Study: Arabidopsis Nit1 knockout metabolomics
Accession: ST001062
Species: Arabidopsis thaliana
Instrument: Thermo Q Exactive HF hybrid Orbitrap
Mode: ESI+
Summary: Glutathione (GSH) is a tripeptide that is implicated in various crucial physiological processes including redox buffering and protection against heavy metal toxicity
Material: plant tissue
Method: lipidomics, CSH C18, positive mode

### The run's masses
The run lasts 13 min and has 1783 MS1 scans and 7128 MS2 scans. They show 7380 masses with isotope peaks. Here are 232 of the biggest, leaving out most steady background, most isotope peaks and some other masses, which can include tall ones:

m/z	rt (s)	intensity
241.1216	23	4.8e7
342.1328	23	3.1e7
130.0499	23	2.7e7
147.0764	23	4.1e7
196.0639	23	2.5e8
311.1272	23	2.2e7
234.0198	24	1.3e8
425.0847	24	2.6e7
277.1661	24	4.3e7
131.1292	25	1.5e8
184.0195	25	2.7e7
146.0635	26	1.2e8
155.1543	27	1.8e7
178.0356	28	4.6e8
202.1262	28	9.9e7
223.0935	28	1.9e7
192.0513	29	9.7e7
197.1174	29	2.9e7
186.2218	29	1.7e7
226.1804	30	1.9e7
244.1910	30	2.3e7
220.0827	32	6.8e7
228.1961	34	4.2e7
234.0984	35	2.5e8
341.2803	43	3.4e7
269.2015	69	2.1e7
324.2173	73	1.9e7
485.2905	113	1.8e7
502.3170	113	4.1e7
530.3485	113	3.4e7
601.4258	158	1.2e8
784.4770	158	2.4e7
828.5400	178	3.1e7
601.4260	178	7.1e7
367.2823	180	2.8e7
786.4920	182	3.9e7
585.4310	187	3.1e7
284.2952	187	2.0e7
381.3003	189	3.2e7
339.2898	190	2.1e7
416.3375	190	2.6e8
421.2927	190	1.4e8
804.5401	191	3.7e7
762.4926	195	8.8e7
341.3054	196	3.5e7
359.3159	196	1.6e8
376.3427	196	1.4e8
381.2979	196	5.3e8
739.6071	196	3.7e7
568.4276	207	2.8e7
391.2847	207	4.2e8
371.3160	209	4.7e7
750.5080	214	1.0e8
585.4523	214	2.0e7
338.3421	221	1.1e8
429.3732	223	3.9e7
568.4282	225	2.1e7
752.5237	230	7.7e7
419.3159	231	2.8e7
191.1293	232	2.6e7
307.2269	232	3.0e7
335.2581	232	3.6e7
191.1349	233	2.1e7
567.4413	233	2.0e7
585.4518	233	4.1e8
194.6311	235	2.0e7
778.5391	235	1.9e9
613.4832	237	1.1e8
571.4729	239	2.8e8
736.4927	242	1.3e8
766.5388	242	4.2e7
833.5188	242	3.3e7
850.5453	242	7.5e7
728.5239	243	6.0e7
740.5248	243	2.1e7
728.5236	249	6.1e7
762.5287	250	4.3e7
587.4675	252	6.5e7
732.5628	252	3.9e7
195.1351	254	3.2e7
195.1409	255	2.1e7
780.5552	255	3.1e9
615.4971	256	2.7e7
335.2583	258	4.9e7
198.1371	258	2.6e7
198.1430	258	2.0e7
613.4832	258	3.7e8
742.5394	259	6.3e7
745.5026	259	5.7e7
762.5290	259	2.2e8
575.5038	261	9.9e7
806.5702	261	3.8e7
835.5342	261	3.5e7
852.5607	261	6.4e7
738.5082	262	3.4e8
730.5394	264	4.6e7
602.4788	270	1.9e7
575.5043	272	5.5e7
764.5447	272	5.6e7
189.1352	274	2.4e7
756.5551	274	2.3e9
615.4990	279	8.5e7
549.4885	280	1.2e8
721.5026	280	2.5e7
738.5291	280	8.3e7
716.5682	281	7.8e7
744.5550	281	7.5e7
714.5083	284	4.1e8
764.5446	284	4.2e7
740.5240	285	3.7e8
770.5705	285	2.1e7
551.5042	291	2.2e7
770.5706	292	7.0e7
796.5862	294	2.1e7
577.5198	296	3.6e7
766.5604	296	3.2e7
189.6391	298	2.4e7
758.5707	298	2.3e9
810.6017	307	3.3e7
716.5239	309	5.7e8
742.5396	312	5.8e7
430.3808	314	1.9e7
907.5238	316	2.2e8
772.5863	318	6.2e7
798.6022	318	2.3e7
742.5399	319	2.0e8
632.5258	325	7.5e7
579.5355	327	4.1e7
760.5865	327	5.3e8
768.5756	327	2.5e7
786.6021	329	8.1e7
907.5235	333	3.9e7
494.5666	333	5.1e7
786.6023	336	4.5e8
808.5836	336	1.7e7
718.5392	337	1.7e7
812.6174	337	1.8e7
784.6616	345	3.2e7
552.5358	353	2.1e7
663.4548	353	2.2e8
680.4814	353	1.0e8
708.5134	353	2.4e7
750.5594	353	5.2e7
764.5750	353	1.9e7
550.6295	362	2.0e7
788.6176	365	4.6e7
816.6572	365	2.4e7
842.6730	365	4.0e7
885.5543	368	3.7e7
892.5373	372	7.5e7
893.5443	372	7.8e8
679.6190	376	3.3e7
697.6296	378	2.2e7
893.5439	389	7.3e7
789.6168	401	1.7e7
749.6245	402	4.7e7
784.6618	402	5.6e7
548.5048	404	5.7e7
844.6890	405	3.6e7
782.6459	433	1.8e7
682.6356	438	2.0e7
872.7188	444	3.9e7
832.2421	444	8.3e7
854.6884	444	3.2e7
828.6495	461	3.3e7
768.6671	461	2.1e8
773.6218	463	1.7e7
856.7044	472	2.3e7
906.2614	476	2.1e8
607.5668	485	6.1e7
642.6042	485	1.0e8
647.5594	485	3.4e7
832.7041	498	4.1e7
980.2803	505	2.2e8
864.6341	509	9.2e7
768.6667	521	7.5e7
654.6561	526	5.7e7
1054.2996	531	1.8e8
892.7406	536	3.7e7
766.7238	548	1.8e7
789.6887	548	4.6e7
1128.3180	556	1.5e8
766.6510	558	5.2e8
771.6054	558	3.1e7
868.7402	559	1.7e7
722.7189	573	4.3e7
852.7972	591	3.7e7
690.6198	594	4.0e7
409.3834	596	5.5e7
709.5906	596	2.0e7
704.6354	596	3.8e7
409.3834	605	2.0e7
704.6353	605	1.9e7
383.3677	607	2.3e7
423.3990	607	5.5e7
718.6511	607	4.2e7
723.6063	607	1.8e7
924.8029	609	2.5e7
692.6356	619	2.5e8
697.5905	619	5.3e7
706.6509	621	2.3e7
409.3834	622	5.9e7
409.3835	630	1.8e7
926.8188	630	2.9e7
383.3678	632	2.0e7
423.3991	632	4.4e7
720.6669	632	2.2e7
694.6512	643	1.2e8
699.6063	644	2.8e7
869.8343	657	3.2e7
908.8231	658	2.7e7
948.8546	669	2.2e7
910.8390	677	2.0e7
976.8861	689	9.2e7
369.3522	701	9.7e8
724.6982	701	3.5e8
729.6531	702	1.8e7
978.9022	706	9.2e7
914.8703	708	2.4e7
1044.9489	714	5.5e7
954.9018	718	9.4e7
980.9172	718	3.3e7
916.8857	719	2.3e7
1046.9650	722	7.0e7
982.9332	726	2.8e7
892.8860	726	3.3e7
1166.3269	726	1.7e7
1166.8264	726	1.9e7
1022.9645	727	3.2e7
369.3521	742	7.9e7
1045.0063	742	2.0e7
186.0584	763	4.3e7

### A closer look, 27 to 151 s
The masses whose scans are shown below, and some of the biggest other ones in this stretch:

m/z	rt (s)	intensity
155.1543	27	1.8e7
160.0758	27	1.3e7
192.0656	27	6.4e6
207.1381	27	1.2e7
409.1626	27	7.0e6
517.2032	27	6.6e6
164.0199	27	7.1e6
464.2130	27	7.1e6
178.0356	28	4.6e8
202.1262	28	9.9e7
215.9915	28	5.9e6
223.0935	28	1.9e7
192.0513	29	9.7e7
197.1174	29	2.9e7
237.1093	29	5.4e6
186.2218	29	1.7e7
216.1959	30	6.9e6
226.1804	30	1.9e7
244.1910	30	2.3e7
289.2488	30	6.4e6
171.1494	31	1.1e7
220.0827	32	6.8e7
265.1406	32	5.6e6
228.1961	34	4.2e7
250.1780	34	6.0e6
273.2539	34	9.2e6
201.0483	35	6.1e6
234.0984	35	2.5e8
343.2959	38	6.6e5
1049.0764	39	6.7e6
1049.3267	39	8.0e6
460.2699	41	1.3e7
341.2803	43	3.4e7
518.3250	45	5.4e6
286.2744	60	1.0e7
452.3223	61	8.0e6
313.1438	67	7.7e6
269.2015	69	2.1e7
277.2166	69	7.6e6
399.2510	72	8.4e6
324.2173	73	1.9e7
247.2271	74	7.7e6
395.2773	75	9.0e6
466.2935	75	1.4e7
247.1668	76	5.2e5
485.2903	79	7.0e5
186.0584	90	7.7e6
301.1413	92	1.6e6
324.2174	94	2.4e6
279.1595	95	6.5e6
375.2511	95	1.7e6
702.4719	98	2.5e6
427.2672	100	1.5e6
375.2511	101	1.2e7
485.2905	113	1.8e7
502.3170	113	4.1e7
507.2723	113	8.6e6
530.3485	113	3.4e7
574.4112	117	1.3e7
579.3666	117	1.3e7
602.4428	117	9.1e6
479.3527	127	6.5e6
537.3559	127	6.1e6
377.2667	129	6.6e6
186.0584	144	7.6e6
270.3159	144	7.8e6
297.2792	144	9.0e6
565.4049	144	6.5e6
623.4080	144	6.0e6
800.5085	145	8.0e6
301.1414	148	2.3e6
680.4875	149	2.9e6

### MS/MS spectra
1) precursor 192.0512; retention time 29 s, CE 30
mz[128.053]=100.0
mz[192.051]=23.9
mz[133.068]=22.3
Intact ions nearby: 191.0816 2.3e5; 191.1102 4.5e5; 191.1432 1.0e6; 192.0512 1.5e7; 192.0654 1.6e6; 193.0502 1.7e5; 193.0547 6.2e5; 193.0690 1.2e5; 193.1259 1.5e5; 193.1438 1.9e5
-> [M+H]+ of C7H13NOS2, probably 1-isothiocyanato-5-(methylsulfinyl)pentane, C[S+]([O-])CCCCCN=C=S. (p = 0.74). Class: Sulfoxides.
Peaks: m/z 128.053 C6H10NS+ (piece *CCCCCN=C=S); m/z 133.068 C6H13OS+ (piece *CCCCC[S+](C)[O-]); m/z 192.051 precursor
Chance of each structure for C7H13NOS2 [M+H]+: 1-isothiocyanato-5-(methylsulfinyl)pentane, C[S+]([O-])CCCCCN=C=S 74%; not listed 26%

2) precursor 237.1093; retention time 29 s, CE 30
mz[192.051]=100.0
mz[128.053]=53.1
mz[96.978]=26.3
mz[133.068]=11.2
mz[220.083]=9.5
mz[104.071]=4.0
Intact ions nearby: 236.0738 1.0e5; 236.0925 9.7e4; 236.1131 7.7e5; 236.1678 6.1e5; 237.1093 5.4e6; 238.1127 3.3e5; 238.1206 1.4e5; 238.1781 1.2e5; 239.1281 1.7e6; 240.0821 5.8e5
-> Tentatively 7-Methylsulfinylheptyl isothiocyanate, C[S+]([O-])CCCCCCCN=C=S (C9H17NOS2, [M+NH4]+). Another ion of the same compound would help confirm this. (p = 0.51).
Peaks: m/z 96.978 CH5OS2+; m/z 128.053 C6H10NS+; m/z 133.068 C6H13OS+; m/z 192.051 C7H14NOS2+; m/z 220.083 C9H18NOS2+

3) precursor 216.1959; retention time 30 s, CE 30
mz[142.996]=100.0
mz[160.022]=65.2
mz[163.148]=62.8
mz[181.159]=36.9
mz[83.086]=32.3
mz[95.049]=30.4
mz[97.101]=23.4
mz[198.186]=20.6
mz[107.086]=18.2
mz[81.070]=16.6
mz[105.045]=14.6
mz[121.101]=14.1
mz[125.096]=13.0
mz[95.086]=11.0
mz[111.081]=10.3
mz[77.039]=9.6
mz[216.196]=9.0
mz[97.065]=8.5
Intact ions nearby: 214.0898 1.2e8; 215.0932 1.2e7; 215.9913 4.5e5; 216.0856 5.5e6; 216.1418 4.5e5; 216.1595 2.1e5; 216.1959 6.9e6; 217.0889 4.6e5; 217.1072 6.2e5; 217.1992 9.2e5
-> Best ion formula, uncertain: C12H26NO2+. (p = 0.52) The spectrum may be mixed.
Peaks: m/z 77.039 C6H5+; m/z 81.070 C6H9+; m/z 83.086 C6H11+; m/z 95.049 C6H7O+; m/z 95.086 C7H11+; m/z 97.065 C6H9O+; m/z 97.101 C7H13+; m/z 107.086 C8H11+; m/z 111.081 C7H11O+; m/z 163.148 C12H19+; m/z 181.159 C12H21O+; m/z 198.186 C12H24NO+; m/z 216.196 precursor

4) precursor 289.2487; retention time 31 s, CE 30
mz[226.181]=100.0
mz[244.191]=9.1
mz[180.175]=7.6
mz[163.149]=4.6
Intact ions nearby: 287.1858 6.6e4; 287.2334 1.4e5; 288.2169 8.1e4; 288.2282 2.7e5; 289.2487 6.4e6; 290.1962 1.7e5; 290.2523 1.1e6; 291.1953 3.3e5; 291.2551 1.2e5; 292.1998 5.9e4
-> Best ion formula, uncertain: C15H33N2O3+. (p = 0.61).
Peaks: m/z 163.149 C12H19+; m/z 180.175 C12H22N+; m/z 226.181 C13H24NO2+; m/z 244.191 C13H26NO3+

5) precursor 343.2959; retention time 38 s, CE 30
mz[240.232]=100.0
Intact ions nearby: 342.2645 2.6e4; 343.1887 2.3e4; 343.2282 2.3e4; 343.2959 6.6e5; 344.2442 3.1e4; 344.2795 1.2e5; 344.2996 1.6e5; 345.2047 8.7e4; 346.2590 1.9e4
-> Composition C19H39N2O3+; not identified further. (p = 0.98). Class: Carboxylic acids and derivatives. A better scan would help confirm this.
Peaks: m/z 240.232 C15H30NO+

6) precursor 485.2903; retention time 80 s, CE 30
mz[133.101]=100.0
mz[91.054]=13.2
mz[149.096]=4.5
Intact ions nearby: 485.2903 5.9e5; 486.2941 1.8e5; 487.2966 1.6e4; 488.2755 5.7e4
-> [M+H]+ of C29H40O6, probably CCCc1ccc(C2OC(C(O)CO)C3OC(c4ccc(CCC)cc4)OC(CCC)C3O2)cc1. (p = 0.87). Class: Benzene and substituted derivatives.
Peaks: m/z 91.054 C7H7+ benzyl/tropylium; m/z 133.101 C10H13+; m/z 149.096 C10H13O+
Chance of each structure for C29H40O6 [M+H]+: CCCc1ccc(C2OC(C(O)CO)C3OC(c4ccc(CCC)cc4)OC(CCC)C3O2)cc1 87%; not listed 13%

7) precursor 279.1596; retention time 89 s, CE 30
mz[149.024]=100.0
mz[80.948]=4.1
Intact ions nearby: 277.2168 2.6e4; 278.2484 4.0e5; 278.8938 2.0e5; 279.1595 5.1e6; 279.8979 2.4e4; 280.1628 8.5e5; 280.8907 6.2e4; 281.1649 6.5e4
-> Likely formula C16H22O4 ([M+H]+, ion C16H23O4+). (p = 0.77). Class: Benzene and substituted derivatives.
Peaks: m/z 149.024 C8H5O3+
Chance of each structure for C16H22O4 [M+H]+: Dibutyl phthalate, CCCCOC(=O)c1ccccc1C(=O)OCCCC 41%; not listed 59%

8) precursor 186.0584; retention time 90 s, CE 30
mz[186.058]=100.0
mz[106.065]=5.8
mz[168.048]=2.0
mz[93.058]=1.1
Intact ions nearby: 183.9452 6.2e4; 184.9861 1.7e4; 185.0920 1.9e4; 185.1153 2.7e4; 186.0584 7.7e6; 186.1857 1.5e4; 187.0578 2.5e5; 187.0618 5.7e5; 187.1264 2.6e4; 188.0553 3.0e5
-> Best ion formula, uncertain: C8H12NO2S+. The call may need more than this one scan. (p = 0.82).
Peaks: m/z 93.058 C6H7N+•; m/z 106.065 C7H8N+; m/z 168.048 C8H10NOS+; m/z 186.058 precursor

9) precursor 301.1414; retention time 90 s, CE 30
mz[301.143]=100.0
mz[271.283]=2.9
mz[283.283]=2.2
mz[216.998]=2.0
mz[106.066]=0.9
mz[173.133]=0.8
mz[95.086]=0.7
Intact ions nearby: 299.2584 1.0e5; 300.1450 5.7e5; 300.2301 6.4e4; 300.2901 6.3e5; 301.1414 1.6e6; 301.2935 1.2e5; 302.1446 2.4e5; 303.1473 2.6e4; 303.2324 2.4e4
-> Composition C16H22NaO4+; not identified further. Another ion of the same compound would help confirm this.

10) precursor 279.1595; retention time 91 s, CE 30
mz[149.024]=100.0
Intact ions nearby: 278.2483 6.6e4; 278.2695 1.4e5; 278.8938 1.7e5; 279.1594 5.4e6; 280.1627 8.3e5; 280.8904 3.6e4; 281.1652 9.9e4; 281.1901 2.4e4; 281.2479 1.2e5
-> Tentatively Dibutyl phthalate, CCCCOC(=O)c1ccccc1C(=O)OCCCC or a related isomer (C16H22O4, [M+H]+). (p = 0.52). Class: Benzene and substituted derivatives.
Peaks: m/z 149.024 C8H5O3+
Chance of each structure for C16H22O4 [M+H]+: Dibutyl phthalate, CCCCOC(=O)c1ccccc1C(=O)OCCCC 41%; Octyl hydrogen phthalate, CCCCCCCCOC(=O)c1ccccc1C(=O)O 4%; Diisobutyl phthalate, CC(C)COC(=O)c1ccccc1C(=O)OCC(C)C 3%; not listed 52%

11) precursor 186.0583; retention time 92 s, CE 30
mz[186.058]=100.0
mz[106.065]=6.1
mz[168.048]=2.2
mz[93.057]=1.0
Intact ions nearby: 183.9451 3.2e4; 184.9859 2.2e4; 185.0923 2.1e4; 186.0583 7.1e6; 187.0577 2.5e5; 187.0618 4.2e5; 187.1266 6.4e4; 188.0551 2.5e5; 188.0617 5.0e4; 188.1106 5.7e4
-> Best ion formula, uncertain: C8H12NO2S+. The call may need more than this one scan. (p = 0.73).
Peaks: m/z 93.057 C6H7N+•; m/z 106.065 C7H8N+; m/z 168.048 C8H10NOS+; m/z 186.058 precursor

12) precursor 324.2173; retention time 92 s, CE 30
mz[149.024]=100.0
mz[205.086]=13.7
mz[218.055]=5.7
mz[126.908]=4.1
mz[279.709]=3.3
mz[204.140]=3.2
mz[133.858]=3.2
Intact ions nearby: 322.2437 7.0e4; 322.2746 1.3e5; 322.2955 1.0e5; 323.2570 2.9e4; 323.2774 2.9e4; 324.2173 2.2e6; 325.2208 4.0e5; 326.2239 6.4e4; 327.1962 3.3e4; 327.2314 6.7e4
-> Likely formula C18H26O4 ([M+NH4]+, ion C18H30NO4+). (p = 0.96). Class: Benzene and substituted derivatives.
Peaks: m/z 149.024 C8H5O3+
Chance of each structure for C18H26O4 [M+NH4]+: 1-O-butyl 2-O-hexyl benzene-1,2-dicarboxylate, CCCCCCOC(=O)c1ccccc1C(=O)OCCCC 11%; not listed 89%

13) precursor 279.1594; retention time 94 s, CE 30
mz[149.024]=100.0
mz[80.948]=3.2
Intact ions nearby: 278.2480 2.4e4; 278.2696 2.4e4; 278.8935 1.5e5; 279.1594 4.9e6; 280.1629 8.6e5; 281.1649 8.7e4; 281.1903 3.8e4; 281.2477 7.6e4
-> Tentatively Dibutyl phthalate, CCCCOC(=O)c1ccccc1C(=O)OCCCC or a related isomer (C16H22O4, [M+H]+). (p = 0.61).
Peaks: m/z 149.024 C8H5O3+
Chance of each structure for C16H22O4 [M+H]+: Dibutyl phthalate, CCCCOC(=O)c1ccccc1C(=O)OCCCC 41%; Diisobutyl phthalate, CC(C)COC(=O)c1ccccc1C(=O)OCC(C)C 4%; Octyl hydrogen phthalate, CCCCCCCCOC(=O)c1ccccc1C(=O)O 3%; not listed 52%

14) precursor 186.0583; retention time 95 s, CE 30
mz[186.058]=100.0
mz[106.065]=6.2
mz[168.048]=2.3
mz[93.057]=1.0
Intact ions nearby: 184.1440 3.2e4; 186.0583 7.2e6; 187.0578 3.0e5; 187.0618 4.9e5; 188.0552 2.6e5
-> Best ion formula, uncertain: C8H12NO2S+. The call may need more than this one scan. (p = 0.73).
Peaks: m/z 93.057 C6H7N+•; m/z 106.065 C7H8N+; m/z 168.048 C8H10NOS+; m/z 186.058 precursor

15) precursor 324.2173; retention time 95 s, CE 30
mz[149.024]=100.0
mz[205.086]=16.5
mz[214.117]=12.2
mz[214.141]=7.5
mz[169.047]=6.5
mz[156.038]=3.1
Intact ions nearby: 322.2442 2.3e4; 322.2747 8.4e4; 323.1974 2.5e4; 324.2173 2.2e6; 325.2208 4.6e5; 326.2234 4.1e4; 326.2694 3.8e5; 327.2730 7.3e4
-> Likely formula C18H26O4 ([M+NH4]+, ion C18H30NO4+). (p = 0.70).
Peaks: m/z 149.024 C8H5O3+

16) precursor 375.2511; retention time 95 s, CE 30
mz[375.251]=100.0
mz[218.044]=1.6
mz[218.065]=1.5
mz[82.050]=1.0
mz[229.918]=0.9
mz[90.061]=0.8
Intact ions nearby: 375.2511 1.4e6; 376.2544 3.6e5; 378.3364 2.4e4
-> Best ion formula, uncertain: C21H36NaO4+. A better scan would help confirm this.

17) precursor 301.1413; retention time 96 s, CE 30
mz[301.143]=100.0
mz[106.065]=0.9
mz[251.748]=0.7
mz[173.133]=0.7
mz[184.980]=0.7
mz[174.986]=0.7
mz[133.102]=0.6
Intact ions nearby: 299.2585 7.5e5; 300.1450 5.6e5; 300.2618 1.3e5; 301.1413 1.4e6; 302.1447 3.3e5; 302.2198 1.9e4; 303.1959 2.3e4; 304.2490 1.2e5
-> Composition C16H22NaO4+; not identified further. Another ion of the same compound would help confirm this.

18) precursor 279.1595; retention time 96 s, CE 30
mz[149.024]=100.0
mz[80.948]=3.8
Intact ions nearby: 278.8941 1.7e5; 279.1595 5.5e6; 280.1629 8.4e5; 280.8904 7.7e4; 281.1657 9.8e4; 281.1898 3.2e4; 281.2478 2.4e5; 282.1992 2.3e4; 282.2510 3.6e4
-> Tentatively Dibutyl phthalate, CCCCOC(=O)c1ccccc1C(=O)OCCCC or a related isomer (C16H22O4, [M+H]+). (p = 0.61).
Peaks: m/z 149.024 C8H5O3+
Chance of each structure for C16H22O4 [M+H]+: Dibutyl phthalate, CCCCOC(=O)c1ccccc1C(=O)OCCCC 47%; Diisobutyl phthalate, CC(C)COC(=O)c1ccccc1C(=O)OCC(C)C 4%; Octyl hydrogen phthalate, CCCCCCCCOC(=O)c1ccccc1C(=O)O 4%; not listed 45%

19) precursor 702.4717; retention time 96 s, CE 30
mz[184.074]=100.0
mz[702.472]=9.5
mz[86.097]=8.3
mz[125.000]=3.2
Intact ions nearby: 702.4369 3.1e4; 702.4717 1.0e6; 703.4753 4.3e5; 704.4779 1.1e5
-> Best ion formula, uncertain: C37H69NO9P+.
Peaks: m/z 86.097 C5H12N+; m/z 184.074 C5H15NO4P+; m/z 702.472 precursor

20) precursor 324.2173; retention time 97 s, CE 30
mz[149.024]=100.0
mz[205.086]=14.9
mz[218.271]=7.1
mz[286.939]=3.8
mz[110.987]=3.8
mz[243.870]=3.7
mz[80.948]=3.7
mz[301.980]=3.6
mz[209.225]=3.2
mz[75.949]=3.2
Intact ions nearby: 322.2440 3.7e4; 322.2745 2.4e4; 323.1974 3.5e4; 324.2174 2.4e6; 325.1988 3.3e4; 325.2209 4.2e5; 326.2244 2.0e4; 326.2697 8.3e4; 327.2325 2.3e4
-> Composition C18H30NO4+; not identified further. (p = 0.97). Class: Benzene and substituted derivatives. A better scan would help confirm this.
Peaks: m/z 149.024 C8H5O3+

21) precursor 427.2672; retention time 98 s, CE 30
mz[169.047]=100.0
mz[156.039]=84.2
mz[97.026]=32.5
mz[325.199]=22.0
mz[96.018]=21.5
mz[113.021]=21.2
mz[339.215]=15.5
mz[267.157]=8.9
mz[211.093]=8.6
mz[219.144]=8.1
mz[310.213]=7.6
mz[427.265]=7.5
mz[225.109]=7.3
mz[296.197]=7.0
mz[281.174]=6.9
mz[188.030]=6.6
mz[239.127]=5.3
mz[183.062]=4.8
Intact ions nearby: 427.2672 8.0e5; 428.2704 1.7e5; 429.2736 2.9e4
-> Best ion formula, uncertain: C21H40NaO7+. A better scan would help confirm this. (p = 0.73).
Peaks: m/z 97.026 C3H6NaO2+; m/z 113.021 C3H6NaO3+; m/z 169.047 C6H10NaO4+; m/z 183.062 C7H12NaO4+; m/z 267.157 C13H24NaO4+; m/z 325.199 C16H30NaO5+; m/z 339.215 C17H32NaO5+; m/z 427.265 precursor

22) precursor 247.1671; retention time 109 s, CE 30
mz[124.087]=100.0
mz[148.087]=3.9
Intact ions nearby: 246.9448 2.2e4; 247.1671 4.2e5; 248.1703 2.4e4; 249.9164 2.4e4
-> Best ion formula, uncertain: C12H19N6+. (p = 0.74).
Peaks: m/z 124.087 C6H10N3+

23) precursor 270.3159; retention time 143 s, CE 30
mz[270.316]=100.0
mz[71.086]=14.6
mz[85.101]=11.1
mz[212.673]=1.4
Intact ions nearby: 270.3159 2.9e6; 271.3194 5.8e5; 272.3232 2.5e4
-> Composition C18H40N+; not identified further. (p = 1.00). Class: Organonitrogen compounds.
Peaks: m/z 71.086 C5H11+; m/z 85.101 C6H13+; m/z 270.316 precursor

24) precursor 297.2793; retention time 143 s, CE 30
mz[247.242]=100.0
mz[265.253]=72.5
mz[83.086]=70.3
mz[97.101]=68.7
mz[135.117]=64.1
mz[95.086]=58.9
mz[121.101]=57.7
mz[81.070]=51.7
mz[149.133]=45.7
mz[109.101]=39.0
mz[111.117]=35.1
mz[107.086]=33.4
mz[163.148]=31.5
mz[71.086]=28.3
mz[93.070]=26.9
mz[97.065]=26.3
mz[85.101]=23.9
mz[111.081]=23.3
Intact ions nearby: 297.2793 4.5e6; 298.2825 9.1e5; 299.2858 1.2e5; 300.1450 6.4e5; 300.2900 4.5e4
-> Likely formula C19H36O2 ([M+H]+, ion C19H37O2+). (p = 0.84).
Peaks: m/z 71.086 C5H11+; m/z 81.070 C6H9+; m/z 83.086 C6H11+; m/z 85.101 C6H13+; m/z 93.070 C7H9+; m/z 95.086 C7H11+; m/z 97.065 C6H9O+; m/z 97.101 C7H13+; m/z 107.086 C8H11+; m/z 109.101 C8H13+; m/z 111.081 C7H11O+; m/z 111.117 C8H15+; m/z 149.133 C11H17+; m/z 163.148 C12H19+; m/z 247.242 C18H31+; m/z 265.253 C18H33O+

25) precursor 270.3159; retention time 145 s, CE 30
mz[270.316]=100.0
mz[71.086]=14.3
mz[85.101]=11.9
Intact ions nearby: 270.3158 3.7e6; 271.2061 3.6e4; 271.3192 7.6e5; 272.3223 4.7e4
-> Composition C18H40N+; not identified further. (p = 1.00). Class: Organonitrogen compounds.
Peaks: m/z 71.086 C5H11+; m/z 85.101 C6H13+; m/z 270.316 precursor

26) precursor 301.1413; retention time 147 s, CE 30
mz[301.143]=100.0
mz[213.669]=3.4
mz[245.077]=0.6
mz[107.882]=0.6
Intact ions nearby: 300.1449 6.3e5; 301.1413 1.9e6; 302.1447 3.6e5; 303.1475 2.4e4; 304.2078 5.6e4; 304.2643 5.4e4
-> Composition C16H22NaO4+; not identified further. Another ion of the same compound would help confirm this.

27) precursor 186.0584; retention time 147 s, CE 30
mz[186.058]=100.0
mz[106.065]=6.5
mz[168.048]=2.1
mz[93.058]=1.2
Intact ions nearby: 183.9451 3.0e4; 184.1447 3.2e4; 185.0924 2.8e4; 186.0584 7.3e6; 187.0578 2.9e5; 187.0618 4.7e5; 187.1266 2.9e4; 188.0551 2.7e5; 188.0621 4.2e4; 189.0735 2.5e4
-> Best ion formula, uncertain: C8H12NO2S+. The call may need more than this one scan. (p = 0.74).
Peaks: m/z 93.058 C6H7N+•; m/z 106.065 C7H8N+; m/z 168.048 C8H10NOS+; m/z 186.058 precursor

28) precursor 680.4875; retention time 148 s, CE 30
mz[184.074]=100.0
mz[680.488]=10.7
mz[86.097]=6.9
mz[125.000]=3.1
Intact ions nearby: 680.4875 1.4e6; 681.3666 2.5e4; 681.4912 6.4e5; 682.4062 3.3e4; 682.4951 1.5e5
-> Best ion formula, uncertain: C35H71NO9P+. (p = 0.68). Class: Glycerophospholipids.
Peaks: m/z 86.097 C5H12N+; m/z 184.074 C5H15NO4P+; m/z 680.488 precursor

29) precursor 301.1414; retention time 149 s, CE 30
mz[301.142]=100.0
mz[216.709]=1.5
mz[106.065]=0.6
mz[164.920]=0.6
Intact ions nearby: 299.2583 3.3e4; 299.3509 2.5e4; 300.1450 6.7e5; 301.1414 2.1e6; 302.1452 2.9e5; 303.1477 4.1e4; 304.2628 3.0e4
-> Composition C16H22NaO4+; not identified further. Another ion of the same compound would help confirm this.

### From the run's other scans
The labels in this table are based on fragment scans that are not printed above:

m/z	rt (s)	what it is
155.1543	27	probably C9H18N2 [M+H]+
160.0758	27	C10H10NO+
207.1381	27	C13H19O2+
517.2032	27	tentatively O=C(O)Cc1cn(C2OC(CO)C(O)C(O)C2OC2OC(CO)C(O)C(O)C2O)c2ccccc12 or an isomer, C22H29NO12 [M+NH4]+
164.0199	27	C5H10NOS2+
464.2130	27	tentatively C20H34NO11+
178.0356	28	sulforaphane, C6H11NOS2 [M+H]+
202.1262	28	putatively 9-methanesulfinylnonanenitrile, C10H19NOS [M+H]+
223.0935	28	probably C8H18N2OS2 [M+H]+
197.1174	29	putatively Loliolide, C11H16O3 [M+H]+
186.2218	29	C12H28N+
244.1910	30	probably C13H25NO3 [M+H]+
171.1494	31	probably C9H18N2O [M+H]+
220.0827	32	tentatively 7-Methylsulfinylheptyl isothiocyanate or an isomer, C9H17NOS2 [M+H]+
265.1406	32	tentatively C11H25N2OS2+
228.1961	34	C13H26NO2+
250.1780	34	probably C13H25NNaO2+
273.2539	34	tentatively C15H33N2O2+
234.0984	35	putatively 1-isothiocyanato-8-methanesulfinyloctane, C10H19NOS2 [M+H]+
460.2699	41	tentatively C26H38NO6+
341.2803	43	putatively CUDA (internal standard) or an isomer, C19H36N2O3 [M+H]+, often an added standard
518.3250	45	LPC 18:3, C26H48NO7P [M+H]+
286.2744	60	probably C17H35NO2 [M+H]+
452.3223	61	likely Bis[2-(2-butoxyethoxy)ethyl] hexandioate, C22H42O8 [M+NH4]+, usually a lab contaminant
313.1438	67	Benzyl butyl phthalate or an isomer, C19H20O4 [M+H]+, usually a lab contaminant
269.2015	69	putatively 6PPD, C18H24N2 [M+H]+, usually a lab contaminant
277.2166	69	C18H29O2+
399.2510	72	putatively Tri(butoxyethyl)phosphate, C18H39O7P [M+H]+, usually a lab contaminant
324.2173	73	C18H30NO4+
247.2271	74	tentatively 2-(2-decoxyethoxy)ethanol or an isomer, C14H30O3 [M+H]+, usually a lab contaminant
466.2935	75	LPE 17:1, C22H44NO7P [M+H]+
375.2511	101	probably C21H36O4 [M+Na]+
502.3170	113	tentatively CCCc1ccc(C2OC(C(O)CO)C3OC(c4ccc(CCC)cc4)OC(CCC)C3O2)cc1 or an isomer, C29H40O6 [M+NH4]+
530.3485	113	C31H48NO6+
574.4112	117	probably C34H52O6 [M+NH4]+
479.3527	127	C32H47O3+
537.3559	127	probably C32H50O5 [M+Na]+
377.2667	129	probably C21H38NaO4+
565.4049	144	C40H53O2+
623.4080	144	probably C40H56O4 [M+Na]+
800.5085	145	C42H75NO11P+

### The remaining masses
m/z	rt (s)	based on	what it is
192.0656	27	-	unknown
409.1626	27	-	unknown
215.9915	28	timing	probably [M+K]+ of the molecule that gives 178.0356 (sulforaphane)
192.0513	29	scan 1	likely 1-isothiocyanato-5-(methylsulfinyl)pentane, C7H13NOS2 [M+H]+
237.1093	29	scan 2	tentatively 7-Methylsulfinylheptyl isothiocyanate, C9H17NOS2 [M+NH4]+
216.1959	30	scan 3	tentatively C12H26NO2+ (the spectrum may be mixed)
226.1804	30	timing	probably [M+H-H2O]+ of the molecule that gives 244.1910 (C13H25NO3)
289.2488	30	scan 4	tentatively C15H33N2O3+
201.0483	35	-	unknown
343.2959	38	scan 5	probably C19H39N2O3+
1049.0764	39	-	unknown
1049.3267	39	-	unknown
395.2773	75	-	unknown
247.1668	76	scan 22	tentatively C12H19N6+
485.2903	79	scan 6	likely CCCc1ccc(C2OC(C(O)CO)C3OC(c4ccc(CCC)cc4)OC(CCC)C3O2)cc1, C29H40O6 [M+H]+
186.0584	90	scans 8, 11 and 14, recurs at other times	tentatively C8H12NO2S+ (perhaps background, or a peak's tail)
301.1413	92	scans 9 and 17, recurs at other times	probably C16H22NaO4+ (perhaps background, or a peak's tail)
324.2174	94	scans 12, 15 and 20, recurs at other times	probably C18H26O4 [M+NH4]+ (perhaps background, or a peak's tail)
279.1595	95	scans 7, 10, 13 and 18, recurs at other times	tentatively Dibutyl phthalate or an isomer, C16H22O4 [M+H]+, usually a lab contaminant (perhaps background, or a peak's tail)
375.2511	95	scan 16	tentatively C21H36NaO4+
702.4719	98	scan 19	tentatively C37H69NO9P+
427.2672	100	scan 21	tentatively C21H40NaO7+
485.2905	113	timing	probably [M+H]+ of the molecule that gives 502.3170 (C29H40O6)
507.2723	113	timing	probably [M+Na]+ of the molecule that gives 502.3170 (C29H40O6)
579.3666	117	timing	probably [M+Na]+ of the molecule that gives 574.4112 (C34H52O6)
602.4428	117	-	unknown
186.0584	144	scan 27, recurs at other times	tentatively C8H12NO2S+ (perhaps background, or a peak's tail)
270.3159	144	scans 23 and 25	C18H40N+
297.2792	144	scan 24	probably C19H36O2 [M+H]+
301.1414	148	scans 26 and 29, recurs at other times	probably C16H22NaO4+ (perhaps background, or a peak's tail)
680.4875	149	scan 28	tentatively C35H71NO9P+

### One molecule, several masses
- At 28 s, 2 masses probably come from one molecule, sulforaphane (C6H11NOS2): 178.0356 [M+H]+ and 215.9915 [M+K]+.
- At 30 s, 2 masses probably come from one molecule, C13H25NO3: 244.1910 [M+H]+ and 226.1804 [M+H-H2O]+.
- At 113 s, 3 masses probably come from one molecule, tentatively CCCc1ccc(C2OC(C(O)CO)C3OC(c4ccc(CCC)cc4)OC(CCC)C3O2)cc1 or an isomer (C29H40O6): 502.3170 [M+NH4]+, 485.2905 [M+H]+ and 507.2723 [M+Na]+.
- At 117 s, 2 masses probably come from one molecule, C34H52O6: 574.4112 [M+NH4]+ and 579.3666 [M+Na]+.